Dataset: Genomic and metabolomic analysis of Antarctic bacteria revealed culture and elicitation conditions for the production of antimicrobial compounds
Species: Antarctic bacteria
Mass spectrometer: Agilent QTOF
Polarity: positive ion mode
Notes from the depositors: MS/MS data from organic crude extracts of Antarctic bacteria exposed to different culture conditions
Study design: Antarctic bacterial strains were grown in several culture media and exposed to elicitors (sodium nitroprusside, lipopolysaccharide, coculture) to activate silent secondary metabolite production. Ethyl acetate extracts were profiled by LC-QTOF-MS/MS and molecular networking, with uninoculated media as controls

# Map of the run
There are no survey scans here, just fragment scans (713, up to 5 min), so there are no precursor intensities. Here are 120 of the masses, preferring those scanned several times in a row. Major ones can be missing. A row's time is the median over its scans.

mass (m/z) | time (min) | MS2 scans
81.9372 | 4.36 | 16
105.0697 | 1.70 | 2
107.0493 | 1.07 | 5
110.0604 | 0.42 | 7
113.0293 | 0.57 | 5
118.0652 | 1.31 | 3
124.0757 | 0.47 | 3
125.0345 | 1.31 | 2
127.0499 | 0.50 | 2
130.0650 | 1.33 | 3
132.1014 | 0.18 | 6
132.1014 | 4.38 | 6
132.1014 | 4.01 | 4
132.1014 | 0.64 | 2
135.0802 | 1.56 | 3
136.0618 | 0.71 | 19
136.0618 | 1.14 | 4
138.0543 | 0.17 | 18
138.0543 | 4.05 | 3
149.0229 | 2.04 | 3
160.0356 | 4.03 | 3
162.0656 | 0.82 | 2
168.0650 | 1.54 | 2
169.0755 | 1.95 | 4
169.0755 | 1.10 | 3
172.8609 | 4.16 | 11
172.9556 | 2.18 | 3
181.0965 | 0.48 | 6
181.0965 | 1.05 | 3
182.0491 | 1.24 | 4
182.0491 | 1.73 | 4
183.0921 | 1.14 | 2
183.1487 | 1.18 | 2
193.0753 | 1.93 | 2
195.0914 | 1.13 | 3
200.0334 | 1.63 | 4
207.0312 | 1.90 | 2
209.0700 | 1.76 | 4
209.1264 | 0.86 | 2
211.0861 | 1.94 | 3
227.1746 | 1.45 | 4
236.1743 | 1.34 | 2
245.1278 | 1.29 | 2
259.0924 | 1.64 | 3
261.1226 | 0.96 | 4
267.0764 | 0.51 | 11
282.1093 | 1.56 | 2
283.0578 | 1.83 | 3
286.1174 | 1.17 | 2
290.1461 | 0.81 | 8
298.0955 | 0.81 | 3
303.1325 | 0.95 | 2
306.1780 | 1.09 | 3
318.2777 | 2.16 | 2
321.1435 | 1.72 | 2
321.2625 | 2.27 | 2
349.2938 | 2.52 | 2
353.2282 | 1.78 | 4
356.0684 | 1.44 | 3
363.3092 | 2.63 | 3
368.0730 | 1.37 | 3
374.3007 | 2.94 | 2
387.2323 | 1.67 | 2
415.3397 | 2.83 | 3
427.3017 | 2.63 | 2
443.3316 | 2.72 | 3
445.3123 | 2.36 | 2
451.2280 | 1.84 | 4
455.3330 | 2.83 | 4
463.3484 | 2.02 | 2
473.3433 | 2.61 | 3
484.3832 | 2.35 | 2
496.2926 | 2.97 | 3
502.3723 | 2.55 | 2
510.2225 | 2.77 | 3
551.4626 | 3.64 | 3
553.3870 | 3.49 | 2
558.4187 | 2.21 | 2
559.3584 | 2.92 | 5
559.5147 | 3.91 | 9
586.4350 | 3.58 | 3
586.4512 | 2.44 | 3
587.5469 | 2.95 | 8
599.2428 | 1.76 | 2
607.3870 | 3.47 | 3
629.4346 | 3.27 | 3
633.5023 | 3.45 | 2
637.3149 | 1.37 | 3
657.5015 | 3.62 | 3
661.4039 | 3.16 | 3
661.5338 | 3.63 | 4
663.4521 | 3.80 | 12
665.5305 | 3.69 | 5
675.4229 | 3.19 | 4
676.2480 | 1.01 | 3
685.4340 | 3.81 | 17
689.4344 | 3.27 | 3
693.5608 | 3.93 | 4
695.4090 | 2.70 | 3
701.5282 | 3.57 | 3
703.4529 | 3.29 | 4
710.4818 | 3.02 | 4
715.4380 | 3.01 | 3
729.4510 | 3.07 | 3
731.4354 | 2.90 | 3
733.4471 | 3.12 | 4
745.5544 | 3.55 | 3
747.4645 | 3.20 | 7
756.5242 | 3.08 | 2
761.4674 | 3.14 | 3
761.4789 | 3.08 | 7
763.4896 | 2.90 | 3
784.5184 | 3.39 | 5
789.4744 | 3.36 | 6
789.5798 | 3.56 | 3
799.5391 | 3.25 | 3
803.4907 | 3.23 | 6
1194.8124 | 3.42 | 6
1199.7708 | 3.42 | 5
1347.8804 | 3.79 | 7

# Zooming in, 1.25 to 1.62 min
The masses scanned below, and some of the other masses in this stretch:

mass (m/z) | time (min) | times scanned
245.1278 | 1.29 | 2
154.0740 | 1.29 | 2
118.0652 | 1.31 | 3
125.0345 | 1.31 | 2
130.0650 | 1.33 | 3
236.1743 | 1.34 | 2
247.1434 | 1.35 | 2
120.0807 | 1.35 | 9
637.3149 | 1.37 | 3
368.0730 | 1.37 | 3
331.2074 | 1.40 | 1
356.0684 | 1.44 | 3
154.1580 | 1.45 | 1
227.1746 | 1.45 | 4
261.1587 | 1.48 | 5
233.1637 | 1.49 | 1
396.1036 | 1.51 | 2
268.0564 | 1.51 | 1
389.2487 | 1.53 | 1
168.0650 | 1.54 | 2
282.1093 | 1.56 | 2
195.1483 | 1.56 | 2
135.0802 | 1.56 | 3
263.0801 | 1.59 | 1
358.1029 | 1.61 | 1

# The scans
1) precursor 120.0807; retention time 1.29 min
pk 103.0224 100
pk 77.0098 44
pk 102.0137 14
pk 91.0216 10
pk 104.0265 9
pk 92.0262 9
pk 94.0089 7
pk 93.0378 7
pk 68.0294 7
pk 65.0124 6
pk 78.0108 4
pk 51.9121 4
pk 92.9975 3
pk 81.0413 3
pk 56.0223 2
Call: Ion formula probably C8H10N+. Some main peaks are unassigned, so the spectrum may be mixed.

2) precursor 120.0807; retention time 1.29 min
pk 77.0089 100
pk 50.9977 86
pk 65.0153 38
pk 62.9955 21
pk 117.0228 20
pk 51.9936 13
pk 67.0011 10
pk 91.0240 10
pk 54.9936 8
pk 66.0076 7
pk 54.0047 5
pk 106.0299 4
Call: Ion formula probably C8H10N+. A better scan would help confirm this. Some main peaks are unassigned, so the spectrum may be mixed.

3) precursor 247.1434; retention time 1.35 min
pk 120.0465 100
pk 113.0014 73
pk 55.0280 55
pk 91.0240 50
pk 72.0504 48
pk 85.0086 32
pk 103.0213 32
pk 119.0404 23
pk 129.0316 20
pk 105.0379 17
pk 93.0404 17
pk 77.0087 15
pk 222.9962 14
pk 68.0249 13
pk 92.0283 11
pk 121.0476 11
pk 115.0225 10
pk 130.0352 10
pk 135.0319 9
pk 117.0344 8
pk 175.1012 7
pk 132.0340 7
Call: Ion formula probably C14H19N2O2+. A better scan would help confirm this. Some main peaks are unassigned, so the spectrum may be mixed.

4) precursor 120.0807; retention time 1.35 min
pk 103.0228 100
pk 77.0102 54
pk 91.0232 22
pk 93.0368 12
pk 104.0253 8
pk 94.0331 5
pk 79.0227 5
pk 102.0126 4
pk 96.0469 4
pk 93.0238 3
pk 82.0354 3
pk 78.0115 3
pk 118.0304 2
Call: Ion formula probably C8H10N+. Some main peaks are unassigned, so the spectrum may be mixed.

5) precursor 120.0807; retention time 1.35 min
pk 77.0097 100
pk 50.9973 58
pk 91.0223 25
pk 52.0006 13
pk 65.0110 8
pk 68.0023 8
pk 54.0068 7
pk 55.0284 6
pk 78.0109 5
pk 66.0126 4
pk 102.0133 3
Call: Ion formula probably C8H10N+. A better scan would help confirm this. Some main peaks are unassigned, so the spectrum may be mixed.

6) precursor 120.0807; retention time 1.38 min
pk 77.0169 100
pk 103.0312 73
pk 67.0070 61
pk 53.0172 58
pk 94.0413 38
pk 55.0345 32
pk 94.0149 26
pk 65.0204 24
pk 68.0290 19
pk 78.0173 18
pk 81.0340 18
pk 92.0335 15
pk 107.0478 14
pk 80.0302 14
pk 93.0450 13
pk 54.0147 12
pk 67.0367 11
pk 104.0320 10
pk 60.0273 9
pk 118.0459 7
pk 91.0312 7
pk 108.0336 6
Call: The ion is C8H10N+. A better scan would help confirm this. Some main peaks are unassigned, so the spectrum may be mixed.

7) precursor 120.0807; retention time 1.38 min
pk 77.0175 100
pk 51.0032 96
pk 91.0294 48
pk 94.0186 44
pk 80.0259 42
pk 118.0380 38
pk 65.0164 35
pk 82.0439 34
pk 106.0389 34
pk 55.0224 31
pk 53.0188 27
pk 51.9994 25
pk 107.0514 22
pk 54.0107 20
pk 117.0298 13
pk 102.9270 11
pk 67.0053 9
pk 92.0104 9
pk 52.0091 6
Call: The ion is C8H10N+. A better scan would help confirm this. Some main peaks are unassigned, so the spectrum may be mixed.

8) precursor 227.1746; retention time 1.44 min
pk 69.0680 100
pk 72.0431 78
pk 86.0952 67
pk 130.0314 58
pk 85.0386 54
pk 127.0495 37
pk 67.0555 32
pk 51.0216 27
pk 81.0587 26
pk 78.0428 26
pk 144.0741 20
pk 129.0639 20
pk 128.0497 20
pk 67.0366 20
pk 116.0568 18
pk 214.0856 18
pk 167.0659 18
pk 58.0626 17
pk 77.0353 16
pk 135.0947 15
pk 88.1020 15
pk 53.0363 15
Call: Ion C12H23N2O2+, likely [M+H]+ of C12H22N2O2; structure open. (p = 0.93). Likely class: Carboxylic acids and derivatives. A better scan would help confirm this.
Fragment ions:
- m/z 129.0639 C5H9N2O2+ (loss of C7H14)
- m/z 127.0495 C5H7N2O2+
- m/z 86.0952 C5H12N+
- m/z 85.0386 C3H5N2O+
- m/z 72.0431 C3H6NO+
- m/z 67.0555 C5H7+
- m/z 51.0216 C4H3+

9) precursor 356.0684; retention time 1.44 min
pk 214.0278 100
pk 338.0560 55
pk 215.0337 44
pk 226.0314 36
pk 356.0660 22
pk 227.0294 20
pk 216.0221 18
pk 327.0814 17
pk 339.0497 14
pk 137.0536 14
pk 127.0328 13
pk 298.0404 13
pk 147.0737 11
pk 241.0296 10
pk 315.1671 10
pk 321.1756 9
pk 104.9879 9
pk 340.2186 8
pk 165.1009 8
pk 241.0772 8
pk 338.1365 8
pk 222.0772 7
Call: Precursor loses H2O to 338.0560. Formula candidates: C17H14N3O4S+, score 0.50. If right, neutral C17H13N3O4S, [M+H]+. Assuming C17H14N3O4S+: assigned ions: 338.0560 C17H12N3O3S+, 241.0772 C14H13N2S+, 226.0314 C13H8NOS+, 216.0221 C10H6N3OS+, 127.0328 C5H7N2S+.

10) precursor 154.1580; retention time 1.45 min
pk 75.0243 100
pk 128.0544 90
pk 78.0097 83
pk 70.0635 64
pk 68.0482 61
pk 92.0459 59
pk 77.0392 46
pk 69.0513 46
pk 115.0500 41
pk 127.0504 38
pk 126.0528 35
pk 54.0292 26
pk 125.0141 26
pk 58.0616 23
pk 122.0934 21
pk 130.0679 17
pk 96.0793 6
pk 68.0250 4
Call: Ion formula probably C10H20N+. Some main peaks are unassigned, so the spectrum may be mixed.

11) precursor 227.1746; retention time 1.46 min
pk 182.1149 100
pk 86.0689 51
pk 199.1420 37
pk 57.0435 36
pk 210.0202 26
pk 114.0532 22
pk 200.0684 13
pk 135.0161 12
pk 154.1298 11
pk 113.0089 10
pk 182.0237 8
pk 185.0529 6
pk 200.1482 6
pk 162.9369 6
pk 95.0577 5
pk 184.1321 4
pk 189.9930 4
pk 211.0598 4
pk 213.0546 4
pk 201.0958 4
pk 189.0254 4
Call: Ion formula probably C12H23N2O2+.

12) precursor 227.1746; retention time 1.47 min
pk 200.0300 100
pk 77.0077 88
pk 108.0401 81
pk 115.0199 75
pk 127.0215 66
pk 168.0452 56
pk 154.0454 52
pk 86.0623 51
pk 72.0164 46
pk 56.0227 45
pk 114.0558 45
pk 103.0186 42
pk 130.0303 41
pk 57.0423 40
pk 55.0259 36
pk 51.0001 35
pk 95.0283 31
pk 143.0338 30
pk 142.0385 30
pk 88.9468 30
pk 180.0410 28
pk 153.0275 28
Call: Ion formula probably C12H23N2O2+. A better scan would help confirm this. Some main peaks are unassigned, so the spectrum may be mixed.

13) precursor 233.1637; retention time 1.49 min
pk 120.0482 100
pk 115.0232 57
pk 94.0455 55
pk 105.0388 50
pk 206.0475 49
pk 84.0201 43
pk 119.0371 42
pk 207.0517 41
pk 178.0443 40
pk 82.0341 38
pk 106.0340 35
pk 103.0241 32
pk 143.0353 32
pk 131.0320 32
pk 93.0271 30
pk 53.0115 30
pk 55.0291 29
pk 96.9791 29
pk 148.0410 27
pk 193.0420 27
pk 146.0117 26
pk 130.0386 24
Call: Ion formula probably C14H21N2O+. May be an in-source fragment. Some main peaks are unassigned, so the spectrum may be mixed.

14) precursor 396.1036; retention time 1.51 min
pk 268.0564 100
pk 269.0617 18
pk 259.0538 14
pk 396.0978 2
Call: Formula candidates: C16H18N3O9+, score 0.18.

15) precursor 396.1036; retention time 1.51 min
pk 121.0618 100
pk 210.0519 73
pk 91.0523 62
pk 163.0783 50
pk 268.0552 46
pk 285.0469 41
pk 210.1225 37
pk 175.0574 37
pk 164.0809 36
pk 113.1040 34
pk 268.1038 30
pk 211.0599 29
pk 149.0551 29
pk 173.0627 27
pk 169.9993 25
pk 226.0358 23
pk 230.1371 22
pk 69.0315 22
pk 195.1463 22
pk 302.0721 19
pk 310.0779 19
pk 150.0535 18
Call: Unassigned.

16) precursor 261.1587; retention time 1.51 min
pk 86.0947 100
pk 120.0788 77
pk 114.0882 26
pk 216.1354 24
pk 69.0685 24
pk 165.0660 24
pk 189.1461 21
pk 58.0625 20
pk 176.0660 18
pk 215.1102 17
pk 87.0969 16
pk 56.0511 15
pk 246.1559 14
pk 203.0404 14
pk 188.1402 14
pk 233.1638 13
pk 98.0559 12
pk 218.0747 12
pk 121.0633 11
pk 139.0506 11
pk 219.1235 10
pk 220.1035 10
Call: Ion C15H21N2O2+, likely [M+H]+ of C15H20N2O2; structure open. (p = 0.82). Likely class: Carboxylic acids and derivatives.
Fragment ions:
- m/z 233.1638 C14H21N2O+ (loss of CO)
- m/z 216.1354 C14H18NO+ (loss of CH3NO)
- m/z 165.0660 C8H9N2O2+ (loss of C7H12)
- m/z 139.0506 C6H7N2O2+
- m/z 121.0633 C8H9O+
- m/z 120.0788 C8H10N+
- m/z 86.0947 C5H12N+
- m/z 69.0685 C5H9+

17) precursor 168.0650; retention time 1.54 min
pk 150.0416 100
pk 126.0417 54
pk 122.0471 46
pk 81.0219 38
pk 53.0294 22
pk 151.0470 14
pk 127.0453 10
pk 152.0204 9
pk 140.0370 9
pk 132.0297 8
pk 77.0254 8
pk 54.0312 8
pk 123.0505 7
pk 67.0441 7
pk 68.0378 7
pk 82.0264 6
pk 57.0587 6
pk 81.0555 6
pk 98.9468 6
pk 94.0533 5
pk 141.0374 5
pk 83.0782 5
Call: Ion formula probably C8H10NO3+. A better scan would help confirm this. Some main peaks are unassigned, so the spectrum may be mixed.

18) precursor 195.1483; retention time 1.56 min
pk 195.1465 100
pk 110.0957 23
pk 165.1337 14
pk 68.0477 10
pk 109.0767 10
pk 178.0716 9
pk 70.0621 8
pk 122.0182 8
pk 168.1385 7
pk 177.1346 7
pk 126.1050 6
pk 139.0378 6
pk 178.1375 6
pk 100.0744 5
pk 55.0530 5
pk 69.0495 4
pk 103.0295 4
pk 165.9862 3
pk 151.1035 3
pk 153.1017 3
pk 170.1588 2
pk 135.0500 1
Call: Ion formula probably C11H19N2O+.

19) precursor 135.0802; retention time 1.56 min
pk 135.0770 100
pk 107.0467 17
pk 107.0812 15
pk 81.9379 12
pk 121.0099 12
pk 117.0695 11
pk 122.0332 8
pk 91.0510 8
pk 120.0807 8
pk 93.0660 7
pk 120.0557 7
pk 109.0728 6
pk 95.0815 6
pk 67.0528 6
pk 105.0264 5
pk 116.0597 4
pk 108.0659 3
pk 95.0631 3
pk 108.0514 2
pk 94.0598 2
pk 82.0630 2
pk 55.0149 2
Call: Precursor loses H2O to 117.0695.

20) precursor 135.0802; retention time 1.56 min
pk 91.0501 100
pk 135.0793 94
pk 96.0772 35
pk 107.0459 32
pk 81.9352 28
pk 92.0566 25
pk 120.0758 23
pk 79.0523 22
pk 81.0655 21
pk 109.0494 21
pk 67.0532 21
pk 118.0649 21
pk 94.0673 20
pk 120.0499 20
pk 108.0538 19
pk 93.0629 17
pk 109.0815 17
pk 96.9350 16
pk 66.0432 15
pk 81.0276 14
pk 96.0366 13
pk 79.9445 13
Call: Ion formula probably C9H11O+. Some main peaks are unassigned, so the spectrum may be mixed.

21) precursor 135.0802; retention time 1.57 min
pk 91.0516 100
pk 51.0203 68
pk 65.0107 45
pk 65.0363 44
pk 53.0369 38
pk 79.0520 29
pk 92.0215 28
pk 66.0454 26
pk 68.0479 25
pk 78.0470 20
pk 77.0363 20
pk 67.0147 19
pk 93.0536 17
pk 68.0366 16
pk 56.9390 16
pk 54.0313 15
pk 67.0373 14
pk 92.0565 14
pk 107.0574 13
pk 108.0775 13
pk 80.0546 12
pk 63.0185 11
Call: Ion formula probably C9H11O+. Some main peaks are unassigned, so the spectrum may be mixed.

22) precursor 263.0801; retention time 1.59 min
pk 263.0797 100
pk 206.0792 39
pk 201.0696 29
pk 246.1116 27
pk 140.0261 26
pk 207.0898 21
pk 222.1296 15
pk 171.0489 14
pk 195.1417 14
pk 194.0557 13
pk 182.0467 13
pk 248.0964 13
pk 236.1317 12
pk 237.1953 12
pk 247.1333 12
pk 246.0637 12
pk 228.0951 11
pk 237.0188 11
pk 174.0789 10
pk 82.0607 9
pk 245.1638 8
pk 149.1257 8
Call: Ion formula probably C14H12N2NaO2+. Another ion of the same compound would help confirm this.

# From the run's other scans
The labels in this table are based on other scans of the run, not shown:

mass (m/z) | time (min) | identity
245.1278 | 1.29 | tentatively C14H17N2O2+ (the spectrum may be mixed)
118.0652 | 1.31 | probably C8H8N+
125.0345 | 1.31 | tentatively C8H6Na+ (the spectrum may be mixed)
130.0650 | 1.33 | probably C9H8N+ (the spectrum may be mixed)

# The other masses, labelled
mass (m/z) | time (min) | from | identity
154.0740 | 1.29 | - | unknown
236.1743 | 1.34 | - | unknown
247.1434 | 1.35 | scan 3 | tentatively C14H19N2O2+ (the spectrum may be mixed)
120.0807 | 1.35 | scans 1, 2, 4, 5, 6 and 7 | tentatively C8H10N+ (the spectrum may be mixed)
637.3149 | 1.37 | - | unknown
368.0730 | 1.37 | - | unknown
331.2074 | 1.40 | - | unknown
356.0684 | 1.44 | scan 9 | unknown
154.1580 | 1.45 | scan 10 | tentatively C10H20N+ (the spectrum may be mixed)
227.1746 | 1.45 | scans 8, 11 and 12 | probably C12H22N2O2 [M+H]+
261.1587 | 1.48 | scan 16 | probably C15H20N2O2 [M+H]+
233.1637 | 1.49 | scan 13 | tentatively C14H21N2O+ (the spectrum may be mixed)
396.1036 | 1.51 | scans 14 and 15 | unknown
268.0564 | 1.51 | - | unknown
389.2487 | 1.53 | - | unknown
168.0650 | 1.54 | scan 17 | tentatively C8H10NO3+ (the spectrum may be mixed)
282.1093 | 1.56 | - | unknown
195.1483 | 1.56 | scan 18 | tentatively C11H19N2O+
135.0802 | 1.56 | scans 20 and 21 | tentatively C9H11O+ (the spectrum may be mixed)
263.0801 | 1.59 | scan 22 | tentatively C14H12N2NaO2+
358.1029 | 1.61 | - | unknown